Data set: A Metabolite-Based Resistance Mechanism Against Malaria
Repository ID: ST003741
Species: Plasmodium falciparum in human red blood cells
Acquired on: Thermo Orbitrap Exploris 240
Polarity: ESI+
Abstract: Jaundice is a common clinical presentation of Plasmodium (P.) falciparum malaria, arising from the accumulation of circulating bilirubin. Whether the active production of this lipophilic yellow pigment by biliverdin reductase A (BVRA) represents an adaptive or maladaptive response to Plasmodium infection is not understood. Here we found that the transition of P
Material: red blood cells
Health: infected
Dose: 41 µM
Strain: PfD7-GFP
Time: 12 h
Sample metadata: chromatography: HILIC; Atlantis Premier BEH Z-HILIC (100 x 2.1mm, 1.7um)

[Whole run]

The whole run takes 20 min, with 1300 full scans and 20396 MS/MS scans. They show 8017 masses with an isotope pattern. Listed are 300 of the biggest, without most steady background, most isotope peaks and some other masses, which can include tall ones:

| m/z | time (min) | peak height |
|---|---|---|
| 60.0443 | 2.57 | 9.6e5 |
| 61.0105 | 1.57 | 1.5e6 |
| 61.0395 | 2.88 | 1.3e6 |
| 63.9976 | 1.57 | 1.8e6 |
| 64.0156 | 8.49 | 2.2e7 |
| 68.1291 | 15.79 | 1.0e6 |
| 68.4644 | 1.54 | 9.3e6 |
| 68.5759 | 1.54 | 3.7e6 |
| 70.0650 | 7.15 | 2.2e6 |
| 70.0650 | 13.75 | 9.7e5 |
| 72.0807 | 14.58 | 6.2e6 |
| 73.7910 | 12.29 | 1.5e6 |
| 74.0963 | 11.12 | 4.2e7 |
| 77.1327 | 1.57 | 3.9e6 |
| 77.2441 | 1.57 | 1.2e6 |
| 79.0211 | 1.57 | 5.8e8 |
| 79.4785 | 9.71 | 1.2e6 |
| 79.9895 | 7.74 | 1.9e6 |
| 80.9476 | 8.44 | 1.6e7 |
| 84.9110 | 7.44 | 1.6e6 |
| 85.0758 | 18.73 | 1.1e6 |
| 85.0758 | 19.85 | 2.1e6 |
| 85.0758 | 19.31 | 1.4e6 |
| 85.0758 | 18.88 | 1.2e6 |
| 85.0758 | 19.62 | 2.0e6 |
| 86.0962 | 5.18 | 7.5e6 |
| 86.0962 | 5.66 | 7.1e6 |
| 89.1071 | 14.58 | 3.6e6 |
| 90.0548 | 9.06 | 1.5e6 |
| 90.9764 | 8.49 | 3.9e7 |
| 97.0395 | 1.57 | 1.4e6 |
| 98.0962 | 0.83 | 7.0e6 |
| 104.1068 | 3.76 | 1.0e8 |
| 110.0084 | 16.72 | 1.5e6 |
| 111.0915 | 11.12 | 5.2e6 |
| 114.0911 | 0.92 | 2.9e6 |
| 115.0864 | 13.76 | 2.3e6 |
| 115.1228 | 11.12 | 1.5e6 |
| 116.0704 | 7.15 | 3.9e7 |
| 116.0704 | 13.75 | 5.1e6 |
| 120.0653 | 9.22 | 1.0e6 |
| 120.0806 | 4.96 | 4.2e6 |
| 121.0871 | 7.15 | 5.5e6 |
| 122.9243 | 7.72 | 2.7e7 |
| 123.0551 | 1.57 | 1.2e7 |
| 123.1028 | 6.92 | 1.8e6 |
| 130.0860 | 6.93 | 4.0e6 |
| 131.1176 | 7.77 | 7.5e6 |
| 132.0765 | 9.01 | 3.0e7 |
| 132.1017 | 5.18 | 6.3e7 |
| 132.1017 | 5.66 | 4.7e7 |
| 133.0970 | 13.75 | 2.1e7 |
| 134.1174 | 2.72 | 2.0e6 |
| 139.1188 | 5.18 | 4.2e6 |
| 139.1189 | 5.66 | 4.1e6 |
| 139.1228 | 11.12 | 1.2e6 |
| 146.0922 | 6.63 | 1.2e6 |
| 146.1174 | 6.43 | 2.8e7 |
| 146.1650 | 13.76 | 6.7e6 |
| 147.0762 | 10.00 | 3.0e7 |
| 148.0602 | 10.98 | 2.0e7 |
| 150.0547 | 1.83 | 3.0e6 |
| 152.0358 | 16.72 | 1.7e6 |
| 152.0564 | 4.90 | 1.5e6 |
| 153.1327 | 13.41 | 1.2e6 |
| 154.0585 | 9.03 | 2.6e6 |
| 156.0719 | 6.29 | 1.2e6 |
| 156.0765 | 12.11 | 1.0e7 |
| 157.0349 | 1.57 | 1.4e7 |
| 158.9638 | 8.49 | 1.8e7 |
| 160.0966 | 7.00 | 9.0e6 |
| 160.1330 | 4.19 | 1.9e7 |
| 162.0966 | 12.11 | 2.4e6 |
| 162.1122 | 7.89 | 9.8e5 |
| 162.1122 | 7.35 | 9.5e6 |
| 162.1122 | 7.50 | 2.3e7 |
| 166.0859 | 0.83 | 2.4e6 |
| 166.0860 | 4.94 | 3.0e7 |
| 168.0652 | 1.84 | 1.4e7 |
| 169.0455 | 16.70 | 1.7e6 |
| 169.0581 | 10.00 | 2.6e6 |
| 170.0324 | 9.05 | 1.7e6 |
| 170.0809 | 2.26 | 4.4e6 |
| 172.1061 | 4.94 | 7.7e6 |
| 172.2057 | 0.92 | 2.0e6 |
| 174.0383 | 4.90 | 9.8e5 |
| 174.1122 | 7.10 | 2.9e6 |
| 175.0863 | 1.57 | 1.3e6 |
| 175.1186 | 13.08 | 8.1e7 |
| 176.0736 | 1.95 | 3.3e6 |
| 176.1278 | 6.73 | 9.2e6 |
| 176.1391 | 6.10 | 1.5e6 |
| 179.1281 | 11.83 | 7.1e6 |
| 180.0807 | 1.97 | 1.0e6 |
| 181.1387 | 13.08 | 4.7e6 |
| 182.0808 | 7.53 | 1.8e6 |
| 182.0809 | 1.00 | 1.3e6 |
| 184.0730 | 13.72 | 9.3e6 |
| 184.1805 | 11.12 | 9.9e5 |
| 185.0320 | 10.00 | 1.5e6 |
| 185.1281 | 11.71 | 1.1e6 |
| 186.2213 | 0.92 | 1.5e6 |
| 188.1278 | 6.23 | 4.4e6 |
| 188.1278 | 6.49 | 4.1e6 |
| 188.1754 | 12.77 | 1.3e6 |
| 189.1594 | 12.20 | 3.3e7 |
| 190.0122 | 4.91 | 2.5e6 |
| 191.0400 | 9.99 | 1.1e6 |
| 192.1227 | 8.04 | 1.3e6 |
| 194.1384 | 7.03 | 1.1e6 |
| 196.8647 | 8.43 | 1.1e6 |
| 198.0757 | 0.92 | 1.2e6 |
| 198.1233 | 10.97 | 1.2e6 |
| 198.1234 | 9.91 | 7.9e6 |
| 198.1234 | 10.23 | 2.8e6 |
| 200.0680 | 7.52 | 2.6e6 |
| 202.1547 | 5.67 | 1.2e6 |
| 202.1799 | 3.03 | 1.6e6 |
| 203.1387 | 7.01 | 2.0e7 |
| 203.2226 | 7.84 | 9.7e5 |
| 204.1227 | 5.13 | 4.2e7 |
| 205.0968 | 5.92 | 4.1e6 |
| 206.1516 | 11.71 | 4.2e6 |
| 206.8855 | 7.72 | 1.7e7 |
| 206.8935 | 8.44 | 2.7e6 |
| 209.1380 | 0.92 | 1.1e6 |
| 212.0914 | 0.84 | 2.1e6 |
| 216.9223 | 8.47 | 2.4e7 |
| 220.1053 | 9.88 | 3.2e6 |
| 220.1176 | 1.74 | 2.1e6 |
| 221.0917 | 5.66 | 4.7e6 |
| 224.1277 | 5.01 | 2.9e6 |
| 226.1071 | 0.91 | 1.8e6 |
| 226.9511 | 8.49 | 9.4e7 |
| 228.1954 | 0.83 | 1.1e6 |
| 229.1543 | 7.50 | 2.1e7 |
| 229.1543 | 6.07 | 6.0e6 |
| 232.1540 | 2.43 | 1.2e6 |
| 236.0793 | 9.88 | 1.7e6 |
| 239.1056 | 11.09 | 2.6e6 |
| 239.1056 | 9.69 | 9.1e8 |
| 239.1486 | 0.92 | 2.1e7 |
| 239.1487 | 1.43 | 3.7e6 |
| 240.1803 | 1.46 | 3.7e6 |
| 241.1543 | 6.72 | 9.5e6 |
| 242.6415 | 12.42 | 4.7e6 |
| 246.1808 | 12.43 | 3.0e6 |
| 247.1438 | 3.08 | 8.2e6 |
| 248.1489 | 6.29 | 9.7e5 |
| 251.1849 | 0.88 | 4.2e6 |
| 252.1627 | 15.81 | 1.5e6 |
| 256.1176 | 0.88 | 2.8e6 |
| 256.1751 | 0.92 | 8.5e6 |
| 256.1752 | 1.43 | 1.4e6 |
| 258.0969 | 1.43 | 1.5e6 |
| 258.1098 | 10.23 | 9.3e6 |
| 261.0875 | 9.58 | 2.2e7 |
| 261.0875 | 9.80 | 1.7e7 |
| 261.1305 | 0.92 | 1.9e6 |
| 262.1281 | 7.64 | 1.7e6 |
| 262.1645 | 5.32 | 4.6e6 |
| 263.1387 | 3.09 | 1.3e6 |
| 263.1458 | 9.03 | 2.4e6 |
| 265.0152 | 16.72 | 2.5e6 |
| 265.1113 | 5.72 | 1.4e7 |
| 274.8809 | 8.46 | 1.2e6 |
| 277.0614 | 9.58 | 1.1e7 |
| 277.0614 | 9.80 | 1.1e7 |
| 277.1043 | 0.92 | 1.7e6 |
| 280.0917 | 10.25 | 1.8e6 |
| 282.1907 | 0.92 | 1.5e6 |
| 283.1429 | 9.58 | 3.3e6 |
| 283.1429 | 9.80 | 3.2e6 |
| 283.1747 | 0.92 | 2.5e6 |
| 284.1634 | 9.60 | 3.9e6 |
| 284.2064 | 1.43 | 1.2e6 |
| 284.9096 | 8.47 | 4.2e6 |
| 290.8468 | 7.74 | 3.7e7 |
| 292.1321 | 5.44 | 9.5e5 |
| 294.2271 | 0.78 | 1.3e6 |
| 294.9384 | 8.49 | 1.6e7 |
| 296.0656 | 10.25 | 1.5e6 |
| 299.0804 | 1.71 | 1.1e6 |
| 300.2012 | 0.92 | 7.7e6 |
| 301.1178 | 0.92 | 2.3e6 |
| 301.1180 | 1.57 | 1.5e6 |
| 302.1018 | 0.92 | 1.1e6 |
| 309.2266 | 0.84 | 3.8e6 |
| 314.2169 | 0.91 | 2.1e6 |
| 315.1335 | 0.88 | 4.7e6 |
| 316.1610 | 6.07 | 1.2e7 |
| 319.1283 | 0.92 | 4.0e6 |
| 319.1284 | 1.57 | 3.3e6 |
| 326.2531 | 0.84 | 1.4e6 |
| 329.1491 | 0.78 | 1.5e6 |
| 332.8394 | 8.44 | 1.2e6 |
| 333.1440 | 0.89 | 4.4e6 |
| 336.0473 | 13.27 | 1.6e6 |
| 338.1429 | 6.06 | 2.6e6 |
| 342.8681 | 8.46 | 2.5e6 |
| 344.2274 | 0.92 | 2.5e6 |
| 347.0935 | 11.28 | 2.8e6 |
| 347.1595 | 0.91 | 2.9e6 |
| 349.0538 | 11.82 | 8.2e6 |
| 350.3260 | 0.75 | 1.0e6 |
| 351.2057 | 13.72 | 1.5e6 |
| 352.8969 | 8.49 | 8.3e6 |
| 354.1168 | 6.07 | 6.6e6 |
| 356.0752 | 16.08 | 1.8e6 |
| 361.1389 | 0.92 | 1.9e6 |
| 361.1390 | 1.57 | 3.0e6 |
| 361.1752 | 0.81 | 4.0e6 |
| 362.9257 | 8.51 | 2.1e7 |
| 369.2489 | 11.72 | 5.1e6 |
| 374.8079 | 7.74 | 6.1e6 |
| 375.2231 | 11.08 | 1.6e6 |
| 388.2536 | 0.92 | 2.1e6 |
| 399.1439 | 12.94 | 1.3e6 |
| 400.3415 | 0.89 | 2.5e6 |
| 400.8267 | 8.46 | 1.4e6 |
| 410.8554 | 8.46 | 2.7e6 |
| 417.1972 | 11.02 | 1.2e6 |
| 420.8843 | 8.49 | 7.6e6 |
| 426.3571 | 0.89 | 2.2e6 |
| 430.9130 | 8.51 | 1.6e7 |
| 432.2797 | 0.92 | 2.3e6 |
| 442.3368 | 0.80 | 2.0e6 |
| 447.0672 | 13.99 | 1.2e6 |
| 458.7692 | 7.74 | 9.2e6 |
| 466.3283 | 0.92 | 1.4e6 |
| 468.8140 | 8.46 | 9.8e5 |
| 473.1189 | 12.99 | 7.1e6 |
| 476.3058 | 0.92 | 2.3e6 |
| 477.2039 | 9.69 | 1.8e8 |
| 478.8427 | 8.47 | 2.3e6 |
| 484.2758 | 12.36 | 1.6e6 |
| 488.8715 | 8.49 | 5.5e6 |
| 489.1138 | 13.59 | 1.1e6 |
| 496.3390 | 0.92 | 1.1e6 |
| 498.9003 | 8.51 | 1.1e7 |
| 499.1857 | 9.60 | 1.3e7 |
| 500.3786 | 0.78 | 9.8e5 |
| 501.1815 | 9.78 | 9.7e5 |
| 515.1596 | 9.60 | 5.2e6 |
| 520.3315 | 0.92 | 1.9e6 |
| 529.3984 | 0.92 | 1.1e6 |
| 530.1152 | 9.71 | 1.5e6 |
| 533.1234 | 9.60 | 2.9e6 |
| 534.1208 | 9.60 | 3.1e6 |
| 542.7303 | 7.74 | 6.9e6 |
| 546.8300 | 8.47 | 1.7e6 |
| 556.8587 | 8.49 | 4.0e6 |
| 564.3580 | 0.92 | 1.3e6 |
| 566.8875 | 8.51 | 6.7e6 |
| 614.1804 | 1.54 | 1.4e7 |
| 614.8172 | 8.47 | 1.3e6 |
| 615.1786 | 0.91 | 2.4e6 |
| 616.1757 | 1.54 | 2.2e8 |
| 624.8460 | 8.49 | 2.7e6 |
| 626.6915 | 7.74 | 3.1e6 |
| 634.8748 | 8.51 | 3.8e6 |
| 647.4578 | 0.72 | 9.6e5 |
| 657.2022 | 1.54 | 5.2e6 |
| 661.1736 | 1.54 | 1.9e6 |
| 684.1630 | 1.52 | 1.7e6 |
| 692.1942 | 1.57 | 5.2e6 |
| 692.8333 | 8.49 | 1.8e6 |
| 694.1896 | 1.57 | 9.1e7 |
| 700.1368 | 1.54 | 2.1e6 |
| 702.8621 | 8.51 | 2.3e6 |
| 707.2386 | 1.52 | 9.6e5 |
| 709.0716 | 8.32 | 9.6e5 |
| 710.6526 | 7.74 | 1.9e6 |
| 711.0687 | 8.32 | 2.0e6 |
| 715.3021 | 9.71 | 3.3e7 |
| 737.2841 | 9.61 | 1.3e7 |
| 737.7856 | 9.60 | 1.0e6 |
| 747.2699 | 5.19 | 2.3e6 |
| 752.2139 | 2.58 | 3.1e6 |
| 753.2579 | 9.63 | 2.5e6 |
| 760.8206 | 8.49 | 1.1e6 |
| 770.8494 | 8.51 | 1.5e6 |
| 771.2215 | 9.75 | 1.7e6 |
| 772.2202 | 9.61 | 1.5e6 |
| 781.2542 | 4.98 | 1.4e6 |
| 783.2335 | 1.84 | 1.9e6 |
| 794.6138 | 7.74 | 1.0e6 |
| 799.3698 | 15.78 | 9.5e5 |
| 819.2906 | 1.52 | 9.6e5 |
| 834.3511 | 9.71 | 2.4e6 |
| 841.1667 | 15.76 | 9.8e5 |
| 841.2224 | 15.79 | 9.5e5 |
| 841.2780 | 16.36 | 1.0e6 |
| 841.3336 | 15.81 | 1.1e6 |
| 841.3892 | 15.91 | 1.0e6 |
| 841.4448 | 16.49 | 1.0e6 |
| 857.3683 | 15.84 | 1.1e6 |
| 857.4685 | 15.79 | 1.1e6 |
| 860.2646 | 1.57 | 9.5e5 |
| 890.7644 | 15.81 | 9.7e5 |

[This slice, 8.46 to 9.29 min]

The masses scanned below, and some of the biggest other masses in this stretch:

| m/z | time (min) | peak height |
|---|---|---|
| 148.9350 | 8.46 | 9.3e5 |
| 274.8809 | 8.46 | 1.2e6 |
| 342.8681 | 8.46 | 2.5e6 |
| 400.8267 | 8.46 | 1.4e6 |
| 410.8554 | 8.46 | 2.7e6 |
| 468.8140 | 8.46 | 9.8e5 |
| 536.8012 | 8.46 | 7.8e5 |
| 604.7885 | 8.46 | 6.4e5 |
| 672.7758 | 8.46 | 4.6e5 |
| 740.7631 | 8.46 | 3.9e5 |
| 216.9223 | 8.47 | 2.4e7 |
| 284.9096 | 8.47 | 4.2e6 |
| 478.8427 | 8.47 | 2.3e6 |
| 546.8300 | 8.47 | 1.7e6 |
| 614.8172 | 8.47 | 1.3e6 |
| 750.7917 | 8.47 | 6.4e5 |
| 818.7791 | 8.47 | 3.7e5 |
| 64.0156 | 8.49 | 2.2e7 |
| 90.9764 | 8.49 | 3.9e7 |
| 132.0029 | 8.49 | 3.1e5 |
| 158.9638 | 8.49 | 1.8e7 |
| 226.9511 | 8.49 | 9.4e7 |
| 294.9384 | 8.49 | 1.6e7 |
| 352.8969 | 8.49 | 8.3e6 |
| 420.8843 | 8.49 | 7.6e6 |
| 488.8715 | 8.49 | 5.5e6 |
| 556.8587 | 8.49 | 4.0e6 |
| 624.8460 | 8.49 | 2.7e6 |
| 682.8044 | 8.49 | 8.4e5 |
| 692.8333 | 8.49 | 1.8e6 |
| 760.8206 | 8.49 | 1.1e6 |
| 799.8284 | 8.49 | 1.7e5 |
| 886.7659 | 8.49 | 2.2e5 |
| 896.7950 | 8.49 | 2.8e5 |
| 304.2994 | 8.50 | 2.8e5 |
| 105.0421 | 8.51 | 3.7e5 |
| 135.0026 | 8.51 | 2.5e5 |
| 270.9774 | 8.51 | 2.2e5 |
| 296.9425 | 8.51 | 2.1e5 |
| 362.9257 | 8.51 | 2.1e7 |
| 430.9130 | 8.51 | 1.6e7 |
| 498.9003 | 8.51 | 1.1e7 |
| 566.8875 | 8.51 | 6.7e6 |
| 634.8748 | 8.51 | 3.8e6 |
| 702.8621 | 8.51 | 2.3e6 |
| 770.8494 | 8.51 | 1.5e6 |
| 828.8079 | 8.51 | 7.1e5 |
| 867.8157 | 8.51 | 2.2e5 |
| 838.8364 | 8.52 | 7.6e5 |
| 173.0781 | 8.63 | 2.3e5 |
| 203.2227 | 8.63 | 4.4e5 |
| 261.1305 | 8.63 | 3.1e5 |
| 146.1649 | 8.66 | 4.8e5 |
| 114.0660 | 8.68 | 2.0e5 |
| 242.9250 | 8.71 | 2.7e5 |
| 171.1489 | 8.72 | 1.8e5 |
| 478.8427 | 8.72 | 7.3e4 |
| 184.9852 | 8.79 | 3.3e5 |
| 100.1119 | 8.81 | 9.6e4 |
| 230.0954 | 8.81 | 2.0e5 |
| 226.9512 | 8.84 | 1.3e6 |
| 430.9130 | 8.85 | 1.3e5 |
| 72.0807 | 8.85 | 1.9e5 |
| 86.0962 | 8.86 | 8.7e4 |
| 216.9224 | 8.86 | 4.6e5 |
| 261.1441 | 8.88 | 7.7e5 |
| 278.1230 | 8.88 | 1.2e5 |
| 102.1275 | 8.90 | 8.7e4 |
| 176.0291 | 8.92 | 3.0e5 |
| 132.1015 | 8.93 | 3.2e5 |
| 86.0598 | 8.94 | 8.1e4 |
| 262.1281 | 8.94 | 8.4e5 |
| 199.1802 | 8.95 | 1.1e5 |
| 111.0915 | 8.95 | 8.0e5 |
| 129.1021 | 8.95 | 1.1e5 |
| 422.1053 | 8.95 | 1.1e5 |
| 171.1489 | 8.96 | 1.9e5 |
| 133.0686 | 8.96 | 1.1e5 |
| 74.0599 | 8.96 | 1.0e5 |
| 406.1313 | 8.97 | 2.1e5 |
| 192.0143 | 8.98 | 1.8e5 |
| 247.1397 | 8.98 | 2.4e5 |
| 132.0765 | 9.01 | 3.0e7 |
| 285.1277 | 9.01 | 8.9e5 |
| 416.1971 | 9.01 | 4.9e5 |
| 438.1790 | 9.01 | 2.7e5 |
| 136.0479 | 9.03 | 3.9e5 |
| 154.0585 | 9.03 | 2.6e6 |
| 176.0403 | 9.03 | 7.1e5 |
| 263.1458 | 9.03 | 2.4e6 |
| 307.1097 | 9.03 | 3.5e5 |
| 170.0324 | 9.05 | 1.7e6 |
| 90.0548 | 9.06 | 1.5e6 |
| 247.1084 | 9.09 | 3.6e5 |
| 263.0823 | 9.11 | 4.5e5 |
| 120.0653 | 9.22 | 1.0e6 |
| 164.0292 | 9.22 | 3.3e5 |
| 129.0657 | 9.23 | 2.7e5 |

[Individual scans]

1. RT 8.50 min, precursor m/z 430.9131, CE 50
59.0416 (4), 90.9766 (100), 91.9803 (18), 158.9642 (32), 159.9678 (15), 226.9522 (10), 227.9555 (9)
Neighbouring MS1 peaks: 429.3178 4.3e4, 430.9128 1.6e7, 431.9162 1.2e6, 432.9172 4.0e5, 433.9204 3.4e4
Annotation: Likely salt cluster ion.

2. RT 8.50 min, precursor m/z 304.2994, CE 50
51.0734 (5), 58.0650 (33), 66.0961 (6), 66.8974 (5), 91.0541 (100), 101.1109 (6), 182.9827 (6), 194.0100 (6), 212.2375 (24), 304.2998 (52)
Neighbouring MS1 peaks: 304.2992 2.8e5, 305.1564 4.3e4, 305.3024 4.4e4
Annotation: Benzododecinium, CCCCCCCCCCCC[N+](C)(C)Cc1ccccc1 or a close isomer (C21H38N, [M]+). Likely class: Benzene and substituted derivatives.
Peaks: 304.2998 C21H38N+ (precursor); 212.2375 C14H30N+ loss of C7H8; 91.0541 C7H7+; 58.0650 C3H8N+

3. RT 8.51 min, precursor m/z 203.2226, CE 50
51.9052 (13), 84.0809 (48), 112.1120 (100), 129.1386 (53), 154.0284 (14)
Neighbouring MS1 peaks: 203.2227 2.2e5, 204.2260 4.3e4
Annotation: Ion C10H27N4+, likely [M+H]+ of C10H26N4; structure open. Much of the strong signal is not assigned to this ion.

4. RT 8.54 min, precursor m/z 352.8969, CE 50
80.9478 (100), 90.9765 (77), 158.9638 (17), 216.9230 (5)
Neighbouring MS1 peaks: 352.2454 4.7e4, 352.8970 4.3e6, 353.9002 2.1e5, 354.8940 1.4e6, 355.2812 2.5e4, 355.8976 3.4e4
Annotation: Likely inorganic or metal-containing ion.

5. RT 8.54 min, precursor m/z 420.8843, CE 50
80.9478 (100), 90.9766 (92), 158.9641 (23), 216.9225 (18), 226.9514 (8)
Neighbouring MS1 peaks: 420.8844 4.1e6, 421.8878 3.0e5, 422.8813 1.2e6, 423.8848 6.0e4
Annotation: Likely inorganic or metal-containing ion.

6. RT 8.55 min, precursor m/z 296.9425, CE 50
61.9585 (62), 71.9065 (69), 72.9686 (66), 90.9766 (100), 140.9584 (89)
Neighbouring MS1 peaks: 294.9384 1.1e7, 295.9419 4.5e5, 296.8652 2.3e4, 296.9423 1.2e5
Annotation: Likely inorganic or metal-containing ion.

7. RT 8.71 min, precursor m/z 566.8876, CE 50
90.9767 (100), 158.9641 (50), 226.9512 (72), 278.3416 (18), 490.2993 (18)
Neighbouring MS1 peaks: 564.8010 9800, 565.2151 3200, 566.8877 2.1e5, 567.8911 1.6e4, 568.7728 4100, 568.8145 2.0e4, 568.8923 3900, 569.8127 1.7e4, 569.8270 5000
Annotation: Likely salt cluster ion.

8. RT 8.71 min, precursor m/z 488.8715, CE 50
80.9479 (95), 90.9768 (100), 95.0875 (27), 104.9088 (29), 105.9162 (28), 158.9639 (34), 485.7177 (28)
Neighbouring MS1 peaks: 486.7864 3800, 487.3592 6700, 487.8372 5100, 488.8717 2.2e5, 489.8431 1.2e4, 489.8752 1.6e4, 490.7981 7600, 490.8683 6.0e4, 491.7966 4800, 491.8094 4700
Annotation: Likely inorganic or metal-containing ion.

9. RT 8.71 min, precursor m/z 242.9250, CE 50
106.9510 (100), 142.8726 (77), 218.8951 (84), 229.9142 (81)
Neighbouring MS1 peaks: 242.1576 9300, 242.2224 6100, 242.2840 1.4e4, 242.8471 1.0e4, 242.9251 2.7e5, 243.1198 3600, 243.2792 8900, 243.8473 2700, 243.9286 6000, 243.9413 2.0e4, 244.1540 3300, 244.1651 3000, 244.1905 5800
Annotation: Likely inorganic or metal-containing ion.

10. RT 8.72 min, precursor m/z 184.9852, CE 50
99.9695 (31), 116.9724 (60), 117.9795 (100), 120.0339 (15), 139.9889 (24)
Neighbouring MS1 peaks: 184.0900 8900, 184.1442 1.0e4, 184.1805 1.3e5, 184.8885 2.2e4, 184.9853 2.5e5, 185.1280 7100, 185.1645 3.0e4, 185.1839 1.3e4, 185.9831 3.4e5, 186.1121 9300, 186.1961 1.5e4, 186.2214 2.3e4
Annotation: Likely inorganic or metal-containing ion.

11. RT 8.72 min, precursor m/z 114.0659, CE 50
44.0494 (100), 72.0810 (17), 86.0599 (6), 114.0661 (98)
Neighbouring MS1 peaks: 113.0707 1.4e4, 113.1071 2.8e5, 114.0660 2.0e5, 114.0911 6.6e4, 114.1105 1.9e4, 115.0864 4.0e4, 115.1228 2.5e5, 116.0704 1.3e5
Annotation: [M+H]+ of C4H7N3O, probably Creatinine, CN1CC(=O)NC1=N. Likely class: Carboxylic acids and derivatives.
Peaks: 114.0661 C4H8N3O+ (precursor); 44.0494 C2H6N+ loss of C2H2N2O
Chance of each structure for C4H7N3O [M+H]+: Creatinine, CN1CC(=O)NC1=N, p=0.87; other, p=0.13

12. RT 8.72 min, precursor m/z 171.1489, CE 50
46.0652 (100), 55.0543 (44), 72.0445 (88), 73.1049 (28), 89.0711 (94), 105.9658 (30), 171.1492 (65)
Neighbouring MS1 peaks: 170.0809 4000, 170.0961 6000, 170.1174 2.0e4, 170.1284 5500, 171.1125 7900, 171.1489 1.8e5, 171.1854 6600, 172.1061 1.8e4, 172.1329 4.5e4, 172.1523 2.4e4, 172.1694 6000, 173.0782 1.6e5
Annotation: [M+H]+ of C9H18N2O, probably 3-Cyclohexyl-1,1-dimethylurea, CN(C)C(=O)NC1CCCCC1. Likely class: Organic carbonic acids and derivatives.
Peaks: 171.1492 C9H19N2O+ (precursor); 89.0711 C3H9N2O+ loss of C6H10; 72.0445 C3H6NO+ loss of C6H13N; 55.0543 C4H7+ loss of C5H12N2O; 46.0652 C2H8N+ loss of C7H11NO
Chance of each structure for C9H18N2O [M+H]+: 3-Cyclohexyl-1,1-dimethylurea, CN(C)C(=O)NC1CCCCC1, p=0.90; other, p=0.10

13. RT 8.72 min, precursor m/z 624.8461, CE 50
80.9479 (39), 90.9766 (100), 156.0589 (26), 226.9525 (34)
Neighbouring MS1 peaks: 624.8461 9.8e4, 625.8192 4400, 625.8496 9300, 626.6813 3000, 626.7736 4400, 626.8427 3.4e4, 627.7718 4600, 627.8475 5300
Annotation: Likely inorganic or metal-containing ion.

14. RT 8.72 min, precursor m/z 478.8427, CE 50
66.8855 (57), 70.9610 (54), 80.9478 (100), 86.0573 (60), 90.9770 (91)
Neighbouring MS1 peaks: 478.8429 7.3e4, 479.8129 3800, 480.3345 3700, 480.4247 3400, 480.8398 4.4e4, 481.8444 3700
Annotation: Likely inorganic or metal-containing ion.

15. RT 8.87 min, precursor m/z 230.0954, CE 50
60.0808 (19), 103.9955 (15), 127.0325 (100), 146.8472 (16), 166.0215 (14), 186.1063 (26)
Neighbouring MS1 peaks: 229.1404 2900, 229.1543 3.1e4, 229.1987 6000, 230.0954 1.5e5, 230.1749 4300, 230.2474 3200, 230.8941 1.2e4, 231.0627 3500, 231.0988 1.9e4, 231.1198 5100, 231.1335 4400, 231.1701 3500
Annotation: Ion formula C9H16N3O2S+; adduct and structure open. Likely class: Carboxylic acids and derivatives.
Peaks: 186.1063 C8H16N3S+ loss of CO2; 127.0325 C5H7N2S+ loss of C4H9NO2; 60.0808 C3H10N+ loss of C6H6N2O2S

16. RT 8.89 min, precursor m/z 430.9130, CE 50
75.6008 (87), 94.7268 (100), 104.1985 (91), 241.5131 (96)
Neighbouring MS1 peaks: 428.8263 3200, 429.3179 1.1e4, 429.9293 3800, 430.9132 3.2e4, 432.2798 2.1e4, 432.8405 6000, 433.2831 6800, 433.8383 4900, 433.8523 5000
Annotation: Likely salt cluster ion. This scan alone may not settle the call.

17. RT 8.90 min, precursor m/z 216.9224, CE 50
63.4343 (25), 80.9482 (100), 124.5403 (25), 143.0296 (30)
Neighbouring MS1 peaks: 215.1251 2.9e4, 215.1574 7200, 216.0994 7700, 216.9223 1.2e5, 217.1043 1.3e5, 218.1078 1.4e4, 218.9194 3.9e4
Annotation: Reads as salt cluster ion (C2H2O4ClNa4+). This scan alone may not settle the call. The spectrum may be mixed.

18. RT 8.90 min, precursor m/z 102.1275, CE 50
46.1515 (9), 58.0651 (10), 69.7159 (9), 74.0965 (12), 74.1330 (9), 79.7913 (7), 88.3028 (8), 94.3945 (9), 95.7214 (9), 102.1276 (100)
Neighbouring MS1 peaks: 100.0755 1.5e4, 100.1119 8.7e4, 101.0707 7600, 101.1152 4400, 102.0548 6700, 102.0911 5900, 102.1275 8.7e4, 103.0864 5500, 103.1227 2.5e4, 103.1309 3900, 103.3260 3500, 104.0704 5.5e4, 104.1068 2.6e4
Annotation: Ion C6H16N+, likely [M+H]+ of C6H15N; structure open.

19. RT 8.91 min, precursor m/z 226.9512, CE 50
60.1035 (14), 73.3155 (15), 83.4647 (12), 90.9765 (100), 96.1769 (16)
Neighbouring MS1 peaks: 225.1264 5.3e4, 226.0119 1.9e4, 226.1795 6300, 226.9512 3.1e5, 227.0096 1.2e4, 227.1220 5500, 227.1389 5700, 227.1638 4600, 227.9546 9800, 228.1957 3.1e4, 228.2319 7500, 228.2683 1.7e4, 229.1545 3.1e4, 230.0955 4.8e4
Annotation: Likely salt cluster ion. This scan alone may not settle the call.

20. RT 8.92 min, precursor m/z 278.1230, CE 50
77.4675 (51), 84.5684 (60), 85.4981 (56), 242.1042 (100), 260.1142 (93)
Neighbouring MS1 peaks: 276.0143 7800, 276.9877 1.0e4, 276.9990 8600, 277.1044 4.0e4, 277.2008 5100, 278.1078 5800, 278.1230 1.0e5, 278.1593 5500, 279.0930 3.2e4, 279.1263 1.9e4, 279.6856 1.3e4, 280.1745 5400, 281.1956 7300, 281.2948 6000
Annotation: Ion formula C11H20NO7+; adduct and structure open. This scan alone may not settle the call.

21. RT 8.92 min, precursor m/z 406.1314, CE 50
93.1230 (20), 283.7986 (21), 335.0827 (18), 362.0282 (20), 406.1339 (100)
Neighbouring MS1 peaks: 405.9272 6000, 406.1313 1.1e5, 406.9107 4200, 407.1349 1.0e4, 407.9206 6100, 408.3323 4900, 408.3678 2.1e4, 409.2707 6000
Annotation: Ion formula C14H25NNaO11+; adduct and structure open. This scan alone may not settle the call.

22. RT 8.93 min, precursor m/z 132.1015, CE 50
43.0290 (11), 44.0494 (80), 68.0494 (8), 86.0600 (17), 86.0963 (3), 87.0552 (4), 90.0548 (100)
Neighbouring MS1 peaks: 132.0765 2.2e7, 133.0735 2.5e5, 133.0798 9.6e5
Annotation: Ion C6H14NO2+, likely [M+H]+ of C6H13NO2; structure open. Likely class: Carboxylic acids and derivatives.
Peaks: 90.0548 C3H8NO2+ loss of C3H6; 86.0600 C4H8NO+ loss of C2H6O; 68.0494 C4H6N+; 44.0494 C2H6N+ loss of C4H8O2
Chance of each structure for C6H13NO2 [M+H]+: 2-(propan-2-ylamino)propanoic acid, CC(C)NC(C)C(=O)O, p=0.18; Leucine, CC(C)CC(N)C(=O)O, p=0.04; other, p=0.78

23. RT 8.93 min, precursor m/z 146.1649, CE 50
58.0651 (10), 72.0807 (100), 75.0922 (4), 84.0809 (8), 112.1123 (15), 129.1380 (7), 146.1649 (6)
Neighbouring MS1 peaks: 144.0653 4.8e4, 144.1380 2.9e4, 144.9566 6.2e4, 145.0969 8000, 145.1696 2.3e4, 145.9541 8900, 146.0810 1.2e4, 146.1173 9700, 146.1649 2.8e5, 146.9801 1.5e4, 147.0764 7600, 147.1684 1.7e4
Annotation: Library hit: spermidine; C7H19N3; [M+H]+; NCCCCNCCCN. No standard was run, so an isomer is possible. Compound class: Organic nitrogen compounds / Organonitrogen compounds.
Peaks: 146.1649 C7H20N3+ (precursor); 129.1380 C7H17N2+ loss of NH3; 75.0922 C3H11N2+ loss of C4H9N; 72.0807 C4H10N+ (piece *CCCCN); 58.0651 C3H8N+ loss of C4H12N2

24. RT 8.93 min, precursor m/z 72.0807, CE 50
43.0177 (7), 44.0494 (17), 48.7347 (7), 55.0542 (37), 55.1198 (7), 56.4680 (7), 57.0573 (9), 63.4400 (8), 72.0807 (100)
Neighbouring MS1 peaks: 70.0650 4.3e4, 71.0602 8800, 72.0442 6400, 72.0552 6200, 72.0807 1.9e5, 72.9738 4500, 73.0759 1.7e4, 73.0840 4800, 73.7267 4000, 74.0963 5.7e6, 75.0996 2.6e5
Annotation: Ion C4H10N+, likely [M+H]+ of C4H9N; structure open.
Peaks: 72.0807 C4H10N+ (precursor); 55.0542 C4H7+ loss of NH3; 44.0494 C2H6N+ loss of C2H4
Chance of each structure: Pyrrolidine, C1CCNC1 as [M+H]+, p=0.21; 1-amino-2-methylpropan-2-ol, CC(C)(O)CN as [M+H-H2O]+, p=0.05; other, p=0.74

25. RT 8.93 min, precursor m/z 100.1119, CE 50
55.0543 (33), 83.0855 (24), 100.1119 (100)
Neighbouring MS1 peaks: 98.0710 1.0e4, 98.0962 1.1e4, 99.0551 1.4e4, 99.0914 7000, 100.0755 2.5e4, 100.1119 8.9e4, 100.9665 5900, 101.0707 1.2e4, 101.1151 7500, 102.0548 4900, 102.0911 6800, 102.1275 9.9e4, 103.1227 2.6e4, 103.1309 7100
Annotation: Ion formula C6H14N+; adduct and structure open.
Peaks: 100.1119 C6H14N+ (precursor); 83.0855 C6H11+ loss of NH3; 55.0543 C4H7+ loss of C2H7N

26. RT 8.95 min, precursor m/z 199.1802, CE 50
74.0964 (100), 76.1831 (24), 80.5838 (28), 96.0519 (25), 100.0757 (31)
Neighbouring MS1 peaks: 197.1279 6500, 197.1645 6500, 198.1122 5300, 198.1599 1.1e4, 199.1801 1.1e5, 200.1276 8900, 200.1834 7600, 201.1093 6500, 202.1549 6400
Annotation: Ion C11H23N2O+, likely [M+H]+ of C11H22N2O; structure open. Likely class: Organic carbonic acids and derivatives.
Peaks: 100.0757 C5H10NO+ loss of C6H13N; 74.0964 C4H12N+ loss of C7H11NO
Chance of each structure for C11H22N2O [M+H]+: 3-cyclohexyl-1,1-diethylurea, CCN(CC)C(=O)NC1CCCCC1, p=0.39; other, p=0.61

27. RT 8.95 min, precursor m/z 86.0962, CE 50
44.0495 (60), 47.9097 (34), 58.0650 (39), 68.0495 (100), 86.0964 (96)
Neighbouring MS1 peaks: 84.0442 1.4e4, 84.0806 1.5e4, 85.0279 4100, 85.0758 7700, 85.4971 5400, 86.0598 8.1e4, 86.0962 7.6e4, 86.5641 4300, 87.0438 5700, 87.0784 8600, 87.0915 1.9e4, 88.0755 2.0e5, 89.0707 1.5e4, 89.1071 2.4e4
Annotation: Ion C5H12N+, likely [M+H]+ of C5H11N; structure open. The spectrum may be mixed.

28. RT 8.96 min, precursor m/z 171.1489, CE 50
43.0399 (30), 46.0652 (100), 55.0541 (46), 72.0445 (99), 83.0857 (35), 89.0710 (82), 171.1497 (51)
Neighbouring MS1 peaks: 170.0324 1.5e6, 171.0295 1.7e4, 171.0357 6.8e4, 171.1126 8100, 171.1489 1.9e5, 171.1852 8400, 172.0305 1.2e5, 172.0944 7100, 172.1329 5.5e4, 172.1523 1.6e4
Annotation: Best structure, with high confidence: 3-Cyclohexyl-1,1-dimethylurea, CN(C)C(=O)NC1CCCCC1 (C9H18N2O, [M+H]+). Likely class: Organic carbonic acids and derivatives.
Peaks: 171.1497 C9H19N2O+ (precursor); 89.0710 C3H9N2O+ loss of C6H10; 83.0857 C6H11+ (piece *C1CCCCC1); 72.0445 C3H6NO+ loss of C6H13N; 55.0541 C4H7+ loss of C5H12N2O; 46.0652 C2H8N+ loss of C7H11NO
Chance of each structure for C9H18N2O [M+H]+: 3-Cyclohexyl-1,1-dimethylurea, CN(C)C(=O)NC1CCCCC1, p=0.92; other, p=0.08

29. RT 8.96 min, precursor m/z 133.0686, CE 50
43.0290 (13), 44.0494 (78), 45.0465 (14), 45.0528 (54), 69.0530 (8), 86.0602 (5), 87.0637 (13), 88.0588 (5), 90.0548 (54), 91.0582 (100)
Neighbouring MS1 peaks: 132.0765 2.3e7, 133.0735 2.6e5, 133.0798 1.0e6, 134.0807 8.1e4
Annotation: Ion formula C5H10NO3+; adduct and structure open. The selected precursor is its M+1 isotope peak. The spectrum may be mixed.

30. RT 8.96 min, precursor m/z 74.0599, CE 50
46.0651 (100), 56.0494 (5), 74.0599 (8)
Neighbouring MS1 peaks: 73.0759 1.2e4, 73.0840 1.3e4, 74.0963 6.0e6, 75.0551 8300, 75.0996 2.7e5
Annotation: [M+H]+ of C3H7NO; best candidate, uncertain: Dimethylformamide, CN(C)C=O. The spectrum may be mixed.
Peaks: 74.0599 C3H8NO+ (precursor); 56.0494 C3H6N+ loss of H2O; 46.0651 C2H8N+ loss of CO
Chance of each structure for C3H7NO [M+H]+: Dimethylformamide, CN(C)C=O, p=0.53; N-Methylacetamide, CNC(C)=O, p=0.13; Aminoacetone, CC(=O)CN, p=0.04; Propanamide, CCC(N)=O, p=0.03; other, p=0.27

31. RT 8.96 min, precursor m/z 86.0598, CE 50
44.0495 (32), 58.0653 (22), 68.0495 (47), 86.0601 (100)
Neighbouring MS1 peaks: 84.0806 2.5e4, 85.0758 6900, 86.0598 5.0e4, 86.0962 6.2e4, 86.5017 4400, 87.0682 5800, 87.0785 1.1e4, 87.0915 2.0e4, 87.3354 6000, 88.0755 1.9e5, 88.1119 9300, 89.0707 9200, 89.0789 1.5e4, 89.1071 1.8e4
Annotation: Ion C4H8NO+, likely [M+H]+ of C4H7NO; structure open. The spectrum may be mixed.
Peaks: 86.0601 C4H8NO+ (precursor); 68.0495 C4H6N+ loss of H2O; 58.0653 C3H8N+ loss of CO; 44.0495 C2H6N+ loss of C2H2O

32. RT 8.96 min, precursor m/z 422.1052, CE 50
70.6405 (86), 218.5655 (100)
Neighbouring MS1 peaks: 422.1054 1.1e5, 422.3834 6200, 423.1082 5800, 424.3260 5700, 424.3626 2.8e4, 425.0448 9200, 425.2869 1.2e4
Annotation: Best ion formula, uncertain: C14H25KNO11+. Another ion of the same compound would help confirm this. Much of the strong signal is not assigned to this ion.

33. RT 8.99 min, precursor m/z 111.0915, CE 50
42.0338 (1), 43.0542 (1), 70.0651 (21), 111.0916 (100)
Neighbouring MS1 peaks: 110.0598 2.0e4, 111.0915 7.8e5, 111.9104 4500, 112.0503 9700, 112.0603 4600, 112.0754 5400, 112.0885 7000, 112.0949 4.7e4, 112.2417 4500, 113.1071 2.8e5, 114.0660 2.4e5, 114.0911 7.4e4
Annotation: Ion formula C6H11N2+; adduct and structure open.
Peaks: 111.0916 C6H11N2+ (precursor); 70.0651 C4H8N+ loss of C2H3N; 43.0542 C3H7+ loss of C3H4N2

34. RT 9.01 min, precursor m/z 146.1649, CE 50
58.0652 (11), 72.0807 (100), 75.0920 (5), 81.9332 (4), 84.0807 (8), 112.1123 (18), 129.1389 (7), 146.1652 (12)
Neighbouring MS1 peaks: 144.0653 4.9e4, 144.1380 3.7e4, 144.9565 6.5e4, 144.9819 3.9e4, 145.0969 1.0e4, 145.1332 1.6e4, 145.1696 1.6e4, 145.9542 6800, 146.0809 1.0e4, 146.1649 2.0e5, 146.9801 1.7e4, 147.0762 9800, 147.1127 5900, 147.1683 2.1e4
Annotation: C7H19N3, seen as [M+H]+. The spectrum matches spermidine, C(CCN)CNCCCN (MSI level 2). (Organic nitrogen compounds > Organonitrogen compounds).
Peaks: 146.1652 C7H20N3+ (precursor); 129.1389 C7H17N2+ loss of NH3; 75.0920 C3H11N2+ loss of C4H9N; 72.0807 C4H10N+ (piece *CCCCN); 58.0652 C3H8N+ loss of C4H12N2

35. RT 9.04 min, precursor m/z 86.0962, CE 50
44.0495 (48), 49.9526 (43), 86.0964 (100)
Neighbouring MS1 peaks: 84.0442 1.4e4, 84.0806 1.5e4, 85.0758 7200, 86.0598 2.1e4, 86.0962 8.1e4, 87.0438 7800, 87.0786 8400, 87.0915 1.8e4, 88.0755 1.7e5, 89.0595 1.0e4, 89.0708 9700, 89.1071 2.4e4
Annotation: Ion formula C5H12N+; adduct and structure open.
Peaks: 86.0964 C5H12N+ (precursor); 44.0495 C2H6N+ loss of C3H6

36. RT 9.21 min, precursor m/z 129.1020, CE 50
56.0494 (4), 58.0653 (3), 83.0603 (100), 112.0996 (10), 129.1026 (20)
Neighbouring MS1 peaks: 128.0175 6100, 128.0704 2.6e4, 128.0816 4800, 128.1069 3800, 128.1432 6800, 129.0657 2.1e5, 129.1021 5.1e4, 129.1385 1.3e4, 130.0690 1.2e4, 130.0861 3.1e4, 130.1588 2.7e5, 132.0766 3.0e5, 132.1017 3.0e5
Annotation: Ion C6H13N2O+, likely [M+H]+ of C6H12N2O; structure open. The spectrum may be mixed.
Peaks: 129.1026 C6H13N2O+ (precursor); 83.0603 C4H7N2+ loss of C2H6O; 56.0494 C3H6N+ loss of C3H7NO

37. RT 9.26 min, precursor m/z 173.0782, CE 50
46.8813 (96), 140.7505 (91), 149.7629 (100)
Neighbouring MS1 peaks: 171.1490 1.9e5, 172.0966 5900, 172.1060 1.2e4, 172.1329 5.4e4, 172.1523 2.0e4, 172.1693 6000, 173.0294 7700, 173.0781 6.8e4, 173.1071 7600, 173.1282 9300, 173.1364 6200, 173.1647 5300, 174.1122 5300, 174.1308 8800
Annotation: Ion formula C6H14NaO4+; adduct and structure open. Another ion of the same compound would help confirm this. Much of the strong signal is not assigned to this ion.

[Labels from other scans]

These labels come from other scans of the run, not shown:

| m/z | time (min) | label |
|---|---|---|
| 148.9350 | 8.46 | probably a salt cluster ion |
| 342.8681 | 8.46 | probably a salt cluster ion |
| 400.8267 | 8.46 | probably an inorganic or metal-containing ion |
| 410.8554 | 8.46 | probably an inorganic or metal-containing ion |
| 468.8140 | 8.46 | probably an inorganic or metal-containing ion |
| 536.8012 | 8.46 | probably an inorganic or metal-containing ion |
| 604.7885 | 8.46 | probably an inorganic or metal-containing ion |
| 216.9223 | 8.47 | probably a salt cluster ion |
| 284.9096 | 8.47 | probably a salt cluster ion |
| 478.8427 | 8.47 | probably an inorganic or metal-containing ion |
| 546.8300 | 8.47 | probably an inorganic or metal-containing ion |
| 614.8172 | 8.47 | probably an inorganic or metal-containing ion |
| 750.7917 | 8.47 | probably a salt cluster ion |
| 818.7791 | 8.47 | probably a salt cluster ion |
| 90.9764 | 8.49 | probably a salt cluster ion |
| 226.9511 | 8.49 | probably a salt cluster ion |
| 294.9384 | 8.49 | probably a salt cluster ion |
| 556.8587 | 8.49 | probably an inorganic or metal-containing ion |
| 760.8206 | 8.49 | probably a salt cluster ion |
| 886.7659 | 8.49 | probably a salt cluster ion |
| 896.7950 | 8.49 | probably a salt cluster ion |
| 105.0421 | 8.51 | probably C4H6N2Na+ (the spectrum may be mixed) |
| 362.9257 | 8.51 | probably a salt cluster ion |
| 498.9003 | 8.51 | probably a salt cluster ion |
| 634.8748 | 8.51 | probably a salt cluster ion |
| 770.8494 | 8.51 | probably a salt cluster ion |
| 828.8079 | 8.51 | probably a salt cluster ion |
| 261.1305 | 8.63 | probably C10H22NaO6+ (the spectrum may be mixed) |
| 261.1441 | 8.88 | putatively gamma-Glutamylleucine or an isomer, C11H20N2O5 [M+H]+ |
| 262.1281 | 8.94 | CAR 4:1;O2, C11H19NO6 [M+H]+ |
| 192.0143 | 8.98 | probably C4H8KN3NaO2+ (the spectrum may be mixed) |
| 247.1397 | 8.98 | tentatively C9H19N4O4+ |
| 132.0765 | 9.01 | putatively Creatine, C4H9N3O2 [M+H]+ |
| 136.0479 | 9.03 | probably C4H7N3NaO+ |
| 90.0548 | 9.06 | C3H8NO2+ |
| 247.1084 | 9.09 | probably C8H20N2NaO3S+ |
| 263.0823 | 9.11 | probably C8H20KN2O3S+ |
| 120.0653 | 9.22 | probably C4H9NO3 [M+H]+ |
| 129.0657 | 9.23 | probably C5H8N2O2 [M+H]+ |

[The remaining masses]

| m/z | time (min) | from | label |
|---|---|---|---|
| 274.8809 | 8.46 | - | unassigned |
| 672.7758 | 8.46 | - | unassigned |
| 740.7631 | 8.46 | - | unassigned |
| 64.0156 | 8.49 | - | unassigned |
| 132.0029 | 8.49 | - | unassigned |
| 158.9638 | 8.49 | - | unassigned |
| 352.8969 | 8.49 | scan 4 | probably an inorganic or metal-containing ion |
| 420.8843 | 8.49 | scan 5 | probably an inorganic or metal-containing ion |
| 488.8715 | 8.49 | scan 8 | probably an inorganic or metal-containing ion |
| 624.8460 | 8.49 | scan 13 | probably an inorganic or metal-containing ion |
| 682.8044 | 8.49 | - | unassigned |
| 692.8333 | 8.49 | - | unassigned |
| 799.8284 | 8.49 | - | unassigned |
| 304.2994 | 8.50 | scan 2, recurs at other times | Benzododecinium or an isomer, C21H38N [M]+, usually a lab contaminant (perhaps background, or a peak's tail) |
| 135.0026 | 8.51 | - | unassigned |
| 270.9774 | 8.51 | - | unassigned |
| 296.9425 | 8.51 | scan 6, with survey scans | probably an isotope peak of 294.9384 |
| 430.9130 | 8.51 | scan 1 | probably a salt cluster ion |
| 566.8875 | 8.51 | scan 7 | probably a salt cluster ion |
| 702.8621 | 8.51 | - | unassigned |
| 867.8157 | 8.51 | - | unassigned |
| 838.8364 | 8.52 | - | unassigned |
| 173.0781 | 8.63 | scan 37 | probably C6H14NaO4+ (the spectrum may be mixed) |
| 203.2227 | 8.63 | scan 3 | probably C10H26N4 [M+H]+ (the spectrum may be mixed) |
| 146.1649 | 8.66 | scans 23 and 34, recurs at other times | putatively spermidine, C7H19N3 [M+H]+ (perhaps background, or a peak's tail) |
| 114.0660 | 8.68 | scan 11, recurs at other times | likely Creatinine, C4H7N3O [M+H]+ (perhaps background, or a peak's tail) |
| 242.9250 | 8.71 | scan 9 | probably an inorganic or metal-containing ion |
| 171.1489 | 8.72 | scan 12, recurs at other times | likely 3-Cyclohexyl-1,1-dimethylurea, C9H18N2O [M+H]+ (perhaps background, or a peak's tail) |
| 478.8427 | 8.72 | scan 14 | probably an inorganic or metal-containing ion |
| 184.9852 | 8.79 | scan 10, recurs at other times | probably an inorganic or metal-containing ion (perhaps background, or a peak's tail) |
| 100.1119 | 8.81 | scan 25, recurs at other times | C6H14N+ (perhaps background, or a peak's tail) |
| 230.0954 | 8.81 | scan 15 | C9H16N3O2S+ |
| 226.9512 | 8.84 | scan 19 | probably a salt cluster ion |
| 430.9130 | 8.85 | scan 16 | probably a salt cluster ion |
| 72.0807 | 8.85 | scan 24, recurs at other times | probably C4H9N [M+H]+ (perhaps background, or a peak's tail) |
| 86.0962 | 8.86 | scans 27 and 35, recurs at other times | probably C5H11N [M+H]+ (the spectrum may be mixed) (perhaps background, or a peak's tail) |
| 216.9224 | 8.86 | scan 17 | probably a salt cluster ion |
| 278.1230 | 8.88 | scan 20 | probably C11H20NO7+ |
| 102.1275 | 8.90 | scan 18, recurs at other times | probably C6H15N [M+H]+ (perhaps background, or a peak's tail) |
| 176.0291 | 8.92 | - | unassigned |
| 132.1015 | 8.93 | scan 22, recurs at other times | probably C6H13NO2 [M+H]+ (perhaps background, or a peak's tail) |
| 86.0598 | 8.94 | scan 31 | probably C4H7NO [M+H]+ (the spectrum may be mixed) |
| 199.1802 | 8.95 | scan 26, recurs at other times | probably C11H22N2O [M+H]+ (perhaps background, or a peak's tail) |
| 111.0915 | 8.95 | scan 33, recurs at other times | C6H11N2+ (perhaps background, or a peak's tail) |
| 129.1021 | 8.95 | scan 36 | probably C6H12N2O [M+H]+ (the spectrum may be mixed) |
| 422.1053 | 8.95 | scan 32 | tentatively C14H25KNO11+ (the spectrum may be mixed) |
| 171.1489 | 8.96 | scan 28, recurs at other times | 3-Cyclohexyl-1,1-dimethylurea, C9H18N2O [M+H]+ (perhaps background, or a peak's tail) |
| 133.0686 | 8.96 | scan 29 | perhaps an isotope peak of C5H10NO3+ |
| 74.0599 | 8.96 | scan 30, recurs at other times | tentatively Dimethylformamide, C3H7NO [M+H]+ (the spectrum may be mixed), usually a lab contaminant (perhaps background, or a peak's tail) |
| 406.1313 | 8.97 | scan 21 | probably C14H25NNaO11+ |
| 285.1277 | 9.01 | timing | probably [2M+Na]+ of the molecule that gives 132.0765 (putatively Creatine) |
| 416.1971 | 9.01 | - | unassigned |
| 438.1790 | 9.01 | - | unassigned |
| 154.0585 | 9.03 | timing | probably [M+Na]+ of the molecule that gives 132.0765 (putatively Creatine) |
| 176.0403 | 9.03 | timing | probably [M+2Na-H]+ of the molecule that gives 132.0765 (putatively Creatine) |
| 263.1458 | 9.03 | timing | probably [2M+H]+ of the molecule that gives 132.0765 (putatively Creatine) |
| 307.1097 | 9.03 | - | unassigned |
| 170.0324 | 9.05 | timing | probably [M+K]+ of the molecule that gives 132.0765 (putatively Creatine) |
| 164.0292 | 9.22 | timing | probably [M+2Na-H]+ of the molecule that gives 120.0653 (C4H9NO3) |

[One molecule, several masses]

- At 9.01 min, 6 masses probably come from one molecule, putatively Creatine (C4H9N3O2): 132.0765 [M+H]+, 154.0585 [M+Na]+, 170.0324 [M+K]+, 176.0403 [M+2Na-H]+, 263.1458 [2M+H]+ and 285.1277 [2M+Na]+.
- At 9.22 min, 2 masses probably come from one molecule, C4H9NO3: 120.0653 [M+H]+ and 164.0292 [M+2Na-H]+.